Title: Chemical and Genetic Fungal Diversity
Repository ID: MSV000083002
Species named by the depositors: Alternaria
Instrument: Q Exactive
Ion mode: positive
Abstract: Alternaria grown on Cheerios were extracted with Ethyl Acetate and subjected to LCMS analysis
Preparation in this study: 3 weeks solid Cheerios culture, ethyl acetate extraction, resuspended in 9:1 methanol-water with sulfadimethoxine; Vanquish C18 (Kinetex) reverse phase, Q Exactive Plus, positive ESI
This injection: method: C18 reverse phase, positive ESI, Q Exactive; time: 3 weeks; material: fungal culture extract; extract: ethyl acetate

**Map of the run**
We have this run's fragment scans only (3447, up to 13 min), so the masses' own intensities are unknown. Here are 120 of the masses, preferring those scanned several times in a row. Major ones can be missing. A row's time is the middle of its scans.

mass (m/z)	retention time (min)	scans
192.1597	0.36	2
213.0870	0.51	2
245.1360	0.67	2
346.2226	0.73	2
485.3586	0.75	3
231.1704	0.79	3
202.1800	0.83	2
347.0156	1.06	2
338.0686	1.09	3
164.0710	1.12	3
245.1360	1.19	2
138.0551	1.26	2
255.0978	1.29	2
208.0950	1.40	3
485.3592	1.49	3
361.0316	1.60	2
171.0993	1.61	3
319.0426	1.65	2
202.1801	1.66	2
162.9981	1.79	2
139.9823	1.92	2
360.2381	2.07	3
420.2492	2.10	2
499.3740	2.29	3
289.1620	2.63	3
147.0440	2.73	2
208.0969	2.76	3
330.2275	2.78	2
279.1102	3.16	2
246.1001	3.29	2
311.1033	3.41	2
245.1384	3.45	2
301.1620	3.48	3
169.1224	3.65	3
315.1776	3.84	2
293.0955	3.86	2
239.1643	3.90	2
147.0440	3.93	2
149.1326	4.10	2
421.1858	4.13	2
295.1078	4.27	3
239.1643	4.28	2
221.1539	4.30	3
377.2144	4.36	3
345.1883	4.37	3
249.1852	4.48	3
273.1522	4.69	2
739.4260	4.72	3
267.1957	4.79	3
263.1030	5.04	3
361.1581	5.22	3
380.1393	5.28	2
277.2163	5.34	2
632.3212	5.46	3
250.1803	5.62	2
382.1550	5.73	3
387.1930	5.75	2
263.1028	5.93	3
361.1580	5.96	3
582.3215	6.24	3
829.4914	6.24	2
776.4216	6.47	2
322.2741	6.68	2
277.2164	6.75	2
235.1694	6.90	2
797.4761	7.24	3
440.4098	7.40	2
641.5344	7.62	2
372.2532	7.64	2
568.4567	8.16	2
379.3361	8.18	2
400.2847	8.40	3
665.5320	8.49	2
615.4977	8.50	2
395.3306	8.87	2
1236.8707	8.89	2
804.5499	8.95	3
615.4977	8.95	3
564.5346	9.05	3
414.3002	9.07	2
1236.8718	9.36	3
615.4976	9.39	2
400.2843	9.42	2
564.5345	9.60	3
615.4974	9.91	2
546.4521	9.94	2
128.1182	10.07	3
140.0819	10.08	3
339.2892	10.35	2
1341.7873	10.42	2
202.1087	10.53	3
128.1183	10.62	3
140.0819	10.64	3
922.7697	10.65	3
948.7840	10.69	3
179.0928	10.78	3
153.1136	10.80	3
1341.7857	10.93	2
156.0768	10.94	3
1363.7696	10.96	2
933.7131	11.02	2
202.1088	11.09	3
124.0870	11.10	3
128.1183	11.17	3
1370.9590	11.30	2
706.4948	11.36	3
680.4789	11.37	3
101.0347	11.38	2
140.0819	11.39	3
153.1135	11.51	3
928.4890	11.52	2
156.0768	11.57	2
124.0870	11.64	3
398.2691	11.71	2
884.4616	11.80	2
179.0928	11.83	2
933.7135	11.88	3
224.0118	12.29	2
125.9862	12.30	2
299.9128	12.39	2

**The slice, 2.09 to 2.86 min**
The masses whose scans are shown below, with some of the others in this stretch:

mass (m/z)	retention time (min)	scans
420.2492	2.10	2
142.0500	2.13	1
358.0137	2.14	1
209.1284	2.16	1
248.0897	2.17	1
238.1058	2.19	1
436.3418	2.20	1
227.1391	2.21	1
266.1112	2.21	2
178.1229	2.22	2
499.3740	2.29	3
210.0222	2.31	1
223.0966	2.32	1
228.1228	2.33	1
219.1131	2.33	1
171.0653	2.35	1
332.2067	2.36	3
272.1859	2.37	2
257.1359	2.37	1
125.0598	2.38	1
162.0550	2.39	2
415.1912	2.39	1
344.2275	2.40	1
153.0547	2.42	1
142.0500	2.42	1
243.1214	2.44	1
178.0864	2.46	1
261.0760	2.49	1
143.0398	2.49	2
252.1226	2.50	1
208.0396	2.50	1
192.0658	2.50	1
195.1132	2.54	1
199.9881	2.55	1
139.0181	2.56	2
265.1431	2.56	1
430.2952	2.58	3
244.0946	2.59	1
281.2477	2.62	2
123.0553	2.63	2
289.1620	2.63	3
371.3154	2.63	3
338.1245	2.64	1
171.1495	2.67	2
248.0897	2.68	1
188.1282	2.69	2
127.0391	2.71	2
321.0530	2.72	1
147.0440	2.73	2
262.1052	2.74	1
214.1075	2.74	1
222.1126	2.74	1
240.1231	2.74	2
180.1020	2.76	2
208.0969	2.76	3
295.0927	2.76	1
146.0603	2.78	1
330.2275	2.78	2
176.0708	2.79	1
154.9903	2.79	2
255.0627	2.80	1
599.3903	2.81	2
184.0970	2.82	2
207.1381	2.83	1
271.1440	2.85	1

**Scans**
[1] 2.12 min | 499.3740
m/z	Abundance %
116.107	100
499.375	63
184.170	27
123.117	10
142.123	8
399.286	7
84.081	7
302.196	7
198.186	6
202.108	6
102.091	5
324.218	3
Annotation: Ion C27H51N2O6+, likely [M+H]+ of C27H50N2O6; structure open. Estimated probability 0.94.
Fragment ions: 84.081 C5H10N+; 102.091 C5H12NO+; 116.107 C6H14NO+; 123.117 C9H15+; 142.123 C8H16NO+; 184.170 C11H22NO+; 198.186 C12H24NO+; 202.108 C9H16NO4+; 302.196 C15H28NO5+ loss of C12H23NO; 399.286 C21H39N2O5+ loss of C6H12O; 499.375 C27H51N2O6+ precursor

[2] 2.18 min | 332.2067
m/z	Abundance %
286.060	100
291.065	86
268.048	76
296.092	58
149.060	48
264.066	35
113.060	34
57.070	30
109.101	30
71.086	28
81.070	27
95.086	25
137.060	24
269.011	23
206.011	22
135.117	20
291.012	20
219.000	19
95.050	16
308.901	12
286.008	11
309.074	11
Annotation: Best ion formula, uncertain: C16H30NO6+. A better scan would help confirm this. Some main peaks are unassigned, so the spectrum may be mixed.

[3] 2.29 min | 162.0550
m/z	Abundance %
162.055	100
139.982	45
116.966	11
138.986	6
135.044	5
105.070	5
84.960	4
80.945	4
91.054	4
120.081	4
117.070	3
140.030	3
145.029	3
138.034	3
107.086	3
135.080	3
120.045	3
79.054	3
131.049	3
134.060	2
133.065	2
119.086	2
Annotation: Best ion formula, uncertain: C9H8NO2+. A better scan would help confirm this.

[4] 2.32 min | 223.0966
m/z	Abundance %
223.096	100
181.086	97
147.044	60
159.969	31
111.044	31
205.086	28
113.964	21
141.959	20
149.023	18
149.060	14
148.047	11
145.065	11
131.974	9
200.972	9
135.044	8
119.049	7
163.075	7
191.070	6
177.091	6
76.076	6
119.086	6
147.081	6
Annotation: Ion C12H15O4+, likely [M+H]+ of C12H14O4; structure open. Estimated probability 0.91.
Fragment ions: 111.044 C6H7O2+ loss of C6H8O2; 119.049 C8H7O+ loss of C4H8O3; 119.086 C9H11+ loss of C3H4O4; 135.044 C8H7O2+ loss of C4H8O2; 145.065 C10H9O+ loss of C2H6O3; 147.044 C9H7O2+ loss of C3H8O2; 147.081 C10H11O+ loss of C2H4O3; 149.023 C8H5O3+ loss of C4H10O; 149.060 C9H9O2+ loss of C3H6O2; 163.075 C10H11O2+ loss of C2H4O2; 177.091 C11H13O2+ loss of CH2O2; 181.086 C10H13O3+ loss of C2H2O; 191.070 C11H11O3+ loss of CH4O; 205.086 C12H13O3+ loss of H2O; 223.096 C12H15O4+ precursor

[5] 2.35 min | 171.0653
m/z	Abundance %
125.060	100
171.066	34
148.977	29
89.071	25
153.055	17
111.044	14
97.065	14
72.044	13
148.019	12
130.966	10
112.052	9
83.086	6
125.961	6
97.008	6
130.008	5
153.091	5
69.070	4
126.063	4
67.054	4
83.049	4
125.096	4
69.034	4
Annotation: Ion C8H11O4+, likely [M+H]+ of C8H10O4; structure open. Estimated probability 0.99.
Fragment ions: 67.054 C5H7+ loss of C3H4O4; 69.070 C5H9+ loss of C3H2O4; 83.086 C6H11+ loss of C2O4; 97.065 C6H9O+ loss of C2H2O3; 111.044 C6H7O2+ loss of C2H4O2; 125.060 C7H9O2+ loss of CH2O2; 153.055 C8H9O3+ loss of H2O; 171.066 C8H11O4+ precursor
Structure candidates for C8H10O4 [M+H]+, most likely first: Penicillic acid, C=C(C)C(=O)C(=CC(=O)O)OC, p=15%; 5-hydroxy-4-methoxy-5-prop-1-en-2-ylfuran-2-one, C=C(C)C1(O)OC(=O)C=C1OC, p=6%; other, p=79%

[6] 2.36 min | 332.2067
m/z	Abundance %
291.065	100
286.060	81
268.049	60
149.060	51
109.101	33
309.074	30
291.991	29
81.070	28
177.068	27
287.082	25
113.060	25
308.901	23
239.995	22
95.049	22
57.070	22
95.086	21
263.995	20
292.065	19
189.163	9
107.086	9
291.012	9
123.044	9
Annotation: Best ion formula, uncertain: C16H30NO6+. A better scan would help confirm this. Some main peaks are unassigned, so the spectrum may be mixed.

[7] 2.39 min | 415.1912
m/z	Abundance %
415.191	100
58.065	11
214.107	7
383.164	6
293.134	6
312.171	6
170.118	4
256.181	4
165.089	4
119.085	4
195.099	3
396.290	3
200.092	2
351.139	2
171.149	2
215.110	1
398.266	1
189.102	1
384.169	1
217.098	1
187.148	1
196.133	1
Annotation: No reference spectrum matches. No confident formula. Neutral losses: CH4O to 383.164. Fragments with one fitting formula: 171.149 C9H19N2O+, 170.118 C9H16NO2+, 119.085 C9H11+, 58.065 C3H8N+.

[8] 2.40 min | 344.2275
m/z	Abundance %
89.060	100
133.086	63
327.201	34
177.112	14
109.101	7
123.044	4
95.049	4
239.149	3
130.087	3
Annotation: heptaethylene glycol, OCCOCCOCCOCCOCCOCCOCCO; C14H30O8, [M+NH4]+. No standard was run. Estimated probability 0.95. Likely class: Organooxygen compounds.
Fragment ions: 89.060 C4H9O2+ (*CCOCCO); 95.049 C6H7O+; 109.101 C8H13+; 123.044 C7H7O2+; 133.086 C6H13O3+ (*CCOCCOCCO); 177.112 C8H17O4+ (*CCOCCOCCOCCO); 327.201 C14H31O8+ loss of NH3
Structure candidates for C14H30O8 [M+NH4]+, most likely first: heptaethylene glycol, OCCOCCOCCOCCOCCOCCOCCO, p=95%; other, p=5%

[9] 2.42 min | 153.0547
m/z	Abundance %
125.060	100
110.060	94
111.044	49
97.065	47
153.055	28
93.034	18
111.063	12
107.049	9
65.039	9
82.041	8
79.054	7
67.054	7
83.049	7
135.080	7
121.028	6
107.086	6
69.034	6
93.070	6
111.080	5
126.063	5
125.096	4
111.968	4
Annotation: Comes out with scan 5, and the two masses fit one molecule, C8H10O4, as [M+H]+ there and [M+H-H2O]+ here. That would make the ion C8H9O3+.
Fragment ions: 65.039 C5H5+ loss of C3H4O3; 67.054 C5H7+ loss of C3H2O3; 69.034 C4H5O+ loss of C4H4O2; 79.054 C6H7+ loss of C2H2O3; 83.049 C5H7O+ loss of C3H2O2; 93.034 C6H5O+ loss of C2H4O2; 97.065 C6H9O+ loss of C2O2; 107.049 C7H7O+ loss of CH2O2; 111.044 C6H7O2+ loss of C2H2O; 121.028 C7H5O2+ loss of CH4O; 125.060 C7H9O2+ loss of CO; 153.055 C8H9O3+ precursor

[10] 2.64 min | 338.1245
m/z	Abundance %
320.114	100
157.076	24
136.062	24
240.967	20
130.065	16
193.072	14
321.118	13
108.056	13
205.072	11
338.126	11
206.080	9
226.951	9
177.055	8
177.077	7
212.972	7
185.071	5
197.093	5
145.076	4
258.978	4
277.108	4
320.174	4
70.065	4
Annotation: Ion C17H16N5O3+, likely [M+H]+ of C17H15N5O3; structure open. Estimated probability 0.94.
Fragment ions: 108.056 C5H6N3+; 130.065 C9H8N+; 136.062 C5H6N5+; 145.076 C9H9N2+ loss of C8H7N3O3; 157.076 C10H9N2+ loss of C7H7N3O3; 177.055 C10H9O3+ loss of C7H7N5; 177.077 C8H9N4O+ loss of C9H7NO2; 185.071 C11H9N2O+ loss of C6H7N3O2; 193.072 C8H9N4O2+ loss of C9H7NO; 205.072 C9H9N4O2+ loss of C8H7NO; 277.108 C16H13N4O+ loss of CH3NO2; 320.114 C17H14N5O2+ loss of H2O; 338.126 C17H16N5O3+ precursor
Structure candidates for C17H15N5O3 [M+H]+, most likely first: O=C1C(=Cc2cnc[nH]2)N=C(O)C2CC3(O)c4ccccc4NC3N12 (in silico), p=15%; other, p=85%

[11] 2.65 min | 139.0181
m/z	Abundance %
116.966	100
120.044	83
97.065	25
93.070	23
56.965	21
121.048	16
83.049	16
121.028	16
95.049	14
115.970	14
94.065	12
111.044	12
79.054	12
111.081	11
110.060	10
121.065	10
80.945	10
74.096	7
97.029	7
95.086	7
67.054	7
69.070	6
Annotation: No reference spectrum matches. No confident formula.

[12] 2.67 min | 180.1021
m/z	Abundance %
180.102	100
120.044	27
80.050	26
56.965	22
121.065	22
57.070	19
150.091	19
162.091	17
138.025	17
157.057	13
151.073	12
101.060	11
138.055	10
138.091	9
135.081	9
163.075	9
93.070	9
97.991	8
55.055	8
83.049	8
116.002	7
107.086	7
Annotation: Composition C10H14NO2+; not identified further. Estimated probability 0.99.
Fragment ions: 55.055 C4H7+ loss of C6H7NO2; 57.070 C4H9+ loss of C6H5NO2; 80.050 C5H6N+ loss of C5H8O2; 83.049 C5H7O+ loss of C5H7NO; 93.070 C7H9+ loss of C3H5NO2; 101.060 C5H9O2+ loss of C5H5N; 107.086 C8H11+ loss of C2H3NO2; 120.044 C7H6NO+ loss of C3H8O; 121.065 C8H9O+ loss of C2H5NO; 135.081 C9H11O+ loss of CH3NO; 138.055 C7H8NO2+ loss of C3H6; 138.091 C8H12NO+ loss of C2H2O; 150.091 C9H12NO+ loss of CH2O; 162.091 C10H12NO+ loss of H2O; 163.075 C10H11O2+ loss of NH3; 180.102 C10H14NO2+ precursor

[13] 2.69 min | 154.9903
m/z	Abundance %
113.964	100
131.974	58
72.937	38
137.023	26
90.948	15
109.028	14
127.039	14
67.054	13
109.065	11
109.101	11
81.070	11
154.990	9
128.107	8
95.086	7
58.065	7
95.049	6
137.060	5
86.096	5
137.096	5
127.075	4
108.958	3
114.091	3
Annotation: Probably not a sample metabolite as such: iron adduct ion, FeC4H7N2O+. Estimated probability 0.93.

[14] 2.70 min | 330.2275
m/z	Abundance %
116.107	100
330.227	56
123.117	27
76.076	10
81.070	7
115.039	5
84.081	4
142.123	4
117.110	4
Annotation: Ion C17H32NO5+, likely [M+H]+ of C17H31NO5; structure open. Estimated probability 0.97.
Fragment ions: 76.076 C3H10NO+; 81.070 C6H9+; 84.081 C5H10N+; 115.039 C5H7O3+; 116.107 C6H14NO+; 123.117 C9H15+; 142.123 C8H16NO+ loss of C9H16O4; 330.227 C17H32NO5+ precursor
Structure candidates for C17H31NO5 [M+H]+, most likely first: COCCN1C(C)(C)CC(OC(=O)CCCC(=O)O)CC1(C)C (in silico), p=9%; COCCN1C(C)(C)CC(OC(=O)CCC(=O)OC)CC1(C)C (in silico), p=6%; other, p=85%

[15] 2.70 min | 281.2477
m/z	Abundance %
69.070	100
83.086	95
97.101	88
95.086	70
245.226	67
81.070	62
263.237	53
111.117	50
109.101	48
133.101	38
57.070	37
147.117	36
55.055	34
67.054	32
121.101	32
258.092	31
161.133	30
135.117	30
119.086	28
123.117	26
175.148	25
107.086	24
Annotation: FA 18:2, C18H32O2, [M+H]+ (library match).
Fragment ions: 57.070 C4H9+; 67.054 C5H7+; 69.070 C5H9+; 81.070 C6H9+; 83.086 C6H11+ loss of C12H22O2; 95.086 C7H11+ loss of C11H22O2; 97.101 C7H13+ loss of C11H20O2; 107.086 C8H11+ loss of C10H22O2; 109.101 C8H13+ loss of C10H20O2; 111.117 C8H15+ loss of C10H18O2; 119.086 C9H11+; 121.101 C9H13+ loss of C9H20O2; 123.117 C9H15+ loss of C9H18O2; 133.101 C10H13+; 135.117 C10H15+ loss of C8H18O2; 147.117 C11H15+; 245.226 C18H29+ loss of 2 H2O; 263.237 C18H31O+ loss of H2O

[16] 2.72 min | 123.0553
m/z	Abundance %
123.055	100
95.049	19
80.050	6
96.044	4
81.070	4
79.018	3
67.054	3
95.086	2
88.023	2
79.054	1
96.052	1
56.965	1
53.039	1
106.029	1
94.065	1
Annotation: Composition C6H7N2O+; not identified further.

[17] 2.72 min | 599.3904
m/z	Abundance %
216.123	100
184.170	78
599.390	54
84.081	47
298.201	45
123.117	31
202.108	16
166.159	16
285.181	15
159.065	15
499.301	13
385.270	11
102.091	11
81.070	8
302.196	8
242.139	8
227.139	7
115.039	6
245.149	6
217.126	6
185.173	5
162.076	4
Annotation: Best ion formula, uncertain: C31H55N2O9+. Estimated probability 0.67.
Fragment ions: 81.070 C6H9+; 84.081 C5H10N+; 102.091 C5H12NO+; 115.039 C5H7O3+; 123.117 C9H15+; 159.065 C7H11O4+; 162.076 C6H12NO4+; 166.159 C11H20N+; 184.170 C11H22NO+; 202.108 C9H16NO4+; 216.123 C10H18NO4+; 227.139 C11H19N2O3+; 242.139 C12H20NO4+; 245.149 C11H21N2O4+; 285.181 C14H25N2O4+; 298.201 C16H28NO4+; 302.196 C15H28NO5+; 385.270 C20H37N2O5+; 499.301 C25H43N2O8+ loss of C6H12O; 599.390 C31H55N2O9+ precursor

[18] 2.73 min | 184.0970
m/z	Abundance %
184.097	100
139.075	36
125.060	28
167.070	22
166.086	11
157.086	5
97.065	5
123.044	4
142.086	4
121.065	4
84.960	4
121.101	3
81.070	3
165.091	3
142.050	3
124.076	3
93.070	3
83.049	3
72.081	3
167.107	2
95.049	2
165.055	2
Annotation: Ion C9H14NO3+, likely [M+H]+ of C9H13NO3; structure open. Estimated probability 0.93.
Fragment ions: 72.081 C4H10N+ loss of C5H4O3; 81.070 C6H9+ loss of C3H5NO3; 83.049 C5H7O+ loss of C4H7NO2; 93.070 C7H9+ loss of C2H5NO3; 95.049 C6H7O+ loss of C3H7NO2; 97.065 C6H9O+ loss of C3H5NO2; 121.065 C8H9O+ loss of CH5NO2; 123.044 C7H7O2+ loss of C2H7NO; 124.076 C7H10NO+ loss of C2H4O2; 125.060 C7H9O2+ loss of C2H5NO; 139.075 C8H11O2+ loss of CH3NO; 142.050 C6H8NO3+ loss of C3H6; 142.086 C7H12NO2+ loss of C2H2O; 157.086 C8H13O3+ loss of HCN; 166.086 C9H12NO2+ loss of H2O; 167.070 C9H11O3+ loss of NH3; 184.097 C9H14NO3+ precursor
Structure candidates for C9H13NO3 [M+H]+, most likely first: 3-Aipta, CC(=O)C1=C(O)C(C(C)C)NC1=O, p=20%; other, p=80%

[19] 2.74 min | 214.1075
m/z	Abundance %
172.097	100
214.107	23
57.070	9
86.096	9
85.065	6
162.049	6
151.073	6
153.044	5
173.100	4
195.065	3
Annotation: Composition C10H16NO4+; not identified further. Estimated probability 1.00.
Fragment ions: 57.070 C4H9+ loss of C6H7NO4; 85.065 C5H9O+ loss of C5H7NO3; 86.096 C5H12N+ loss of C5H4O4; 172.097 C8H14NO3+ loss of C2H2O; 214.107 C10H16NO4+ precursor

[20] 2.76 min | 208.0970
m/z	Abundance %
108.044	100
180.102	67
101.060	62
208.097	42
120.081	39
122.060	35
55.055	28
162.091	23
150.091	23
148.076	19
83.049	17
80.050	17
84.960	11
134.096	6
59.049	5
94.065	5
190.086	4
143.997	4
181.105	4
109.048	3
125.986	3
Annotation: Composition C11H14NO3+; not identified further. Estimated probability 0.99.
Fragment ions: 55.055 C4H7+ loss of C7H7NO3; 59.049 C3H7O+ loss of C8H7NO2; 80.050 C5H6N+ loss of C6H8O3; 83.049 C5H7O+ loss of C6H7NO2; 94.065 C6H8N+ loss of C5H6O3; 101.060 C5H9O2+ loss of C6H5NO; 108.044 C6H6NO+ loss of C5H8O2; 120.081 C8H10N+ loss of C3H4O3; 122.060 C7H8NO+ loss of C4H6O2; 134.096 C9H12N+ loss of C2H2O3; 148.076 C9H10NO+ loss of C2H4O2; 150.091 C9H12NO+ loss of C2H2O2; 162.091 C10H12NO+ loss of CH2O2; 180.102 C10H14NO2+ loss of CO; 190.086 C11H12NO2+ loss of H2O; 208.097 C11H14NO3+ precursor
Structure candidates, most likely first: 5-[2-formyl-5-(hydroxymethyl)pyrrol-1-yl]pentanoic acid, O=Cc1ccc(CO)n1CCCCC(=O)O as [M+H-H2O]+ (in silico), p=6%; CC(C)C1C(=O)OCc2ccc(C=O)n21 as [M+H]+, p=6%; CC(CC(=O)O)Cn1c(C=O)ccc1CO as [M+H-H2O]+ (in silico), p=3%; other, p=85%

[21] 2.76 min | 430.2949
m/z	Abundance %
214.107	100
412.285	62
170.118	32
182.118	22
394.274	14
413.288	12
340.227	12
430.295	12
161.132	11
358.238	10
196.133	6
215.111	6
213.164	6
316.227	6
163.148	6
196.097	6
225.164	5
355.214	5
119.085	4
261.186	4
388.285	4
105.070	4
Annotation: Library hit: O=C(c1c(O)c(C(C)CC)n(C)c1O)C1C2C(C)CC(C)CC2C=CC1C1(C)OC1C; C26H39NO4; [M+H]+.
Fragment ions: 105.070 C8H9+; 119.085 C9H11+; 161.132 C12H17+; 163.148 C12H19+; 170.118 C9H16NO2+ (*c1c(O)c(C(C)CC)n(C)c1O); 182.118 C10H16NO2+; 196.097 C10H14NO3+ (*C(=O)c1c(O)c(C(C)CC)n(C)c1O); 196.133 C11H18NO2+; 213.164 C16H21+; 214.107 C10H16NO4+; 225.164 C17H21+; 261.186 C17H25O2+ (*C(=O)C1C2C(C)CC(C)CC2C=CC1C1(C)OC1C); 316.227 C20H30NO2+ loss of C6H10O2; 340.227 C22H30NO2+ loss of C4H10O2; 358.238 C22H32NO3+ (*C1C=CC2CC(C)CC(C)C2C1C(=O)c1c(O)c(C(C)CC)n(C)c1O); 388.285 C24H38NO3+ loss of C2H2O; 394.274 C26H36NO2+ loss of 2 H2O; 412.285 C26H38NO3+ loss of H2O; 430.295 C26H40NO4+ precursor

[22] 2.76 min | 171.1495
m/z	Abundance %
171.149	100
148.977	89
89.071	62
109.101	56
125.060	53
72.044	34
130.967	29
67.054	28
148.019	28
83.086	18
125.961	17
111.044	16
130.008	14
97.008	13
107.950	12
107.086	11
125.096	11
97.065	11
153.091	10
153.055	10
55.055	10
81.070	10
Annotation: Composition C9H19N2O+; not identified further. A better scan would help confirm this.

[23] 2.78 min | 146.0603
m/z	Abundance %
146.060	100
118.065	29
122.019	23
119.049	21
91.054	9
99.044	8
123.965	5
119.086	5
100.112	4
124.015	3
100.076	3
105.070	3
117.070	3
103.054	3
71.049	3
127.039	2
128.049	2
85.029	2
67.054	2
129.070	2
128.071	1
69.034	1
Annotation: Best ion formula, uncertain: C9H8NO+. Estimated probability 0.88.
Fragment ions: 69.034 C4H5O+ loss of C5H3N; 91.054 C7H7+ loss of C2HNO; 103.054 C8H7+ loss of HNCO; 118.065 C8H8N+ loss of CO; 119.049 C8H7O+ loss of HCN; 128.049 C9H6N+ loss of H2O; 146.060 C9H8NO+ precursor

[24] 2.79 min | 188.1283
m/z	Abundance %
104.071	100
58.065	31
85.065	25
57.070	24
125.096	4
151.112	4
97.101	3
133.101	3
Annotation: Level 3: related to the [M+H]+ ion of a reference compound, CCCCC(=O)NC(CC(C)C)C(=O)O, with -C2H4 (-28.0313 Da). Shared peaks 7, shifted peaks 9. So [M+H]+ of C9H17NO3. Treat the relationship as a lead only.
Fragment ions: 57.070 C4H9+ loss of C5H9NO3; 58.065 C3H8N+ loss of C6H10O3; 85.065 C5H9O+ loss of C4H9NO2; 97.101 C7H13+ loss of C2H5NO3; 104.071 C4H10NO2+ loss of C5H8O; 125.096 C8H13O+ loss of CH5NO2

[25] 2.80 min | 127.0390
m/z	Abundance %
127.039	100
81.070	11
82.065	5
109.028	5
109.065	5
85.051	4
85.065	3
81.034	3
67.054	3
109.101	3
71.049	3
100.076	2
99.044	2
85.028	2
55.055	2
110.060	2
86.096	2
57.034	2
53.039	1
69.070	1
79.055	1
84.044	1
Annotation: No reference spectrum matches. No confident formula. Neutral losses: H2O to 109.028, CO to 99.044, C2H2O to 85.028, CH2O2 to 81.034. Fragments with one fitting formula: 109.028 C6H5O2+, 99.044 C5H7O2+, 85.028 C4H5O2+, 81.034 C5H5O+, 79.055 C6H7+, 71.049 C4H7O+, 67.054 C5H7+, 57.034 C3H5O+, 55.055 C4H7+, 53.039 C4H5+.

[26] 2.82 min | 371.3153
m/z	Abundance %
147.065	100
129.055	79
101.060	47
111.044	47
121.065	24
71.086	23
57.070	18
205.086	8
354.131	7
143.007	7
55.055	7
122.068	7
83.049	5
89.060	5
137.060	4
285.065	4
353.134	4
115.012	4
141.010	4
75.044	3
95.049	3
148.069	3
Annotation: [M+H]+ of C22H42O4. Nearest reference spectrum Di(2-ethylhexyl) adipate, CCCCC(CC)COC(=O)CCCCC(=O)OCC(CC)CCCC; the fit is partial, so an isomer is as likely. Compound class: Fatty Acyls.
Fragment ions: 55.055 C4H7+; 57.070 C4H9+; 71.086 C5H11+; 101.060 C5H9O2+; 111.044 C6H7O2+; 129.055 C6H9O3+; 147.065 C6H11O4+

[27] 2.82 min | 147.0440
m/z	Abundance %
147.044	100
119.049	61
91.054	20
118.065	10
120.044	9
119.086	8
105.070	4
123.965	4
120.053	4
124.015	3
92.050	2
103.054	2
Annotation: Composition C9H7O2+; not identified further. Estimated probability 1.00.
Fragment ions: 91.054 C7H7+ loss of C2O2; 119.049 C8H7O+ loss of CO; 147.044 C9H7O2+ precursor

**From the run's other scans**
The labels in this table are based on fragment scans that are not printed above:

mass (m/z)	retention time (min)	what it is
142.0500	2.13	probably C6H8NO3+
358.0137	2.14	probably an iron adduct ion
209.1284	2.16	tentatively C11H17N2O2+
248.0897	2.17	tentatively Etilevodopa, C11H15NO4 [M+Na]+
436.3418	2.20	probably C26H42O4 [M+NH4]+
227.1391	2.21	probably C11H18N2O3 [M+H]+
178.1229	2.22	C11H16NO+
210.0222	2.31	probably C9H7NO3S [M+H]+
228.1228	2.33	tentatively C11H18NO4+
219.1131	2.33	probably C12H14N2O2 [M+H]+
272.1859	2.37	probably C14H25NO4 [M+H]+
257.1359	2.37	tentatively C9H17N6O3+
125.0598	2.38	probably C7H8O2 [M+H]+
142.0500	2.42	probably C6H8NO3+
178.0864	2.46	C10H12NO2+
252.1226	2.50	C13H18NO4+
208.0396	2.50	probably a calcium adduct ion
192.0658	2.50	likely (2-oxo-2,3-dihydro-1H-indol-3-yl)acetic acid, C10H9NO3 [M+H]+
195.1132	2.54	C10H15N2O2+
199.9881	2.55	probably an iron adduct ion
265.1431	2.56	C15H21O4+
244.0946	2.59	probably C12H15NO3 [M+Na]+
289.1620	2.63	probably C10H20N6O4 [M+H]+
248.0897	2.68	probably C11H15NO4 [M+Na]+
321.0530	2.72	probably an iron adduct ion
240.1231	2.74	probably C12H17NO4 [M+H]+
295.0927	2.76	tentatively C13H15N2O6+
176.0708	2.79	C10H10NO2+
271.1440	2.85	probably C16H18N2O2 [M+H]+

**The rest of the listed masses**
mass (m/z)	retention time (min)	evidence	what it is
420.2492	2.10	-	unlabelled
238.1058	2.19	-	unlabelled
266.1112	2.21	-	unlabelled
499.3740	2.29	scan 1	probably C27H50N2O6 [M+H]+
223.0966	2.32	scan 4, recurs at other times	probably C12H14O4 [M+H]+ (perhaps background, or a peak's tail)
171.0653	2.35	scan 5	probably C8H10O4 [M+H]+
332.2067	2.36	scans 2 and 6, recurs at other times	tentatively C16H30NO6+ (the spectrum may be mixed) (perhaps background, or a peak's tail)
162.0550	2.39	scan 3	tentatively C9H8NO2+
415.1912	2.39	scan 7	unlabelled
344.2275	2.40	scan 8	heptaethylene glycol, C14H30O8 [M+NH4]+, usually a lab contaminant
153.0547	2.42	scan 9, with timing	probably [M+H-H2O]+ of the molecule that gives 171.0653 (C8H10O4)
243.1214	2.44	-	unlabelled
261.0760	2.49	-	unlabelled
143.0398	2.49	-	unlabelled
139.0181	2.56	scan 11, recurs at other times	unlabelled (perhaps background, or a peak's tail)
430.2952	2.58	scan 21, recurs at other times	putatively CCC(C)c1c(O)c(C(=O)C2C3C(C)CC(C)CC3C=CC2C2(C)OC2C)c(O)n1C, C26H39NO4 [M+H]+ (perhaps background, or a peak's tail)
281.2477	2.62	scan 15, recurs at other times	putatively FA 18:2, C18H32O2 [M+H]+ (perhaps background, or a peak's tail)
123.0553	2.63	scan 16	probably C6H7N2O+
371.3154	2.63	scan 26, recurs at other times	tentatively Di(2-ethylhexyl) adipate or an isomer, C22H42O4 [M+H]+, usually a lab contaminant (perhaps background, or a peak's tail)
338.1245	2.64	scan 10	probably C17H15N5O3 [M+H]+
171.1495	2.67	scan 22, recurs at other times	probably C9H19N2O+ (perhaps background, or a peak's tail)
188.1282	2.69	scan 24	probably C9H17NO3 [M+H]+
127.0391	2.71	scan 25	unlabelled
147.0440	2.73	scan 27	C9H7O2+
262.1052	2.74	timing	probably [M+Na]+ of the molecule that gives 240.1231 (C12H17NO4)
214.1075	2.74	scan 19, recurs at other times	C10H16NO4+ (perhaps background, or a peak's tail)
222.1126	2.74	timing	probably [M+H-H2O]+ of the molecule that gives 240.1231 (C12H17NO4)
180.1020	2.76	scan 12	C10H14NO2+
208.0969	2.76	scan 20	C11H14NO3+
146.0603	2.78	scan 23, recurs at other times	tentatively C9H8NO+ (perhaps background, or a peak's tail)
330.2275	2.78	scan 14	probably C17H31NO5 [M+H]+
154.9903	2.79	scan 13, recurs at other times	probably an iron adduct ion (perhaps background, or a peak's tail)
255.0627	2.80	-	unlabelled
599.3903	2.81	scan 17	tentatively C31H55N2O9+
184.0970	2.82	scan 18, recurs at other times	probably C9H13NO3 [M+H]+ (perhaps background, or a peak's tail)
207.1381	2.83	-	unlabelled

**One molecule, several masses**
- At 2.35 min, 2 masses probably come from one molecule, C8H10O4: 171.0653 [M+H]+ and 153.0547 [M+H-H2O]+.
- At 2.74 min, 3 masses probably come from one molecule, C12H17NO4: 240.1231 [M+H]+, 262.1052 [M+Na]+ and 222.1126 [M+H-H2O]+.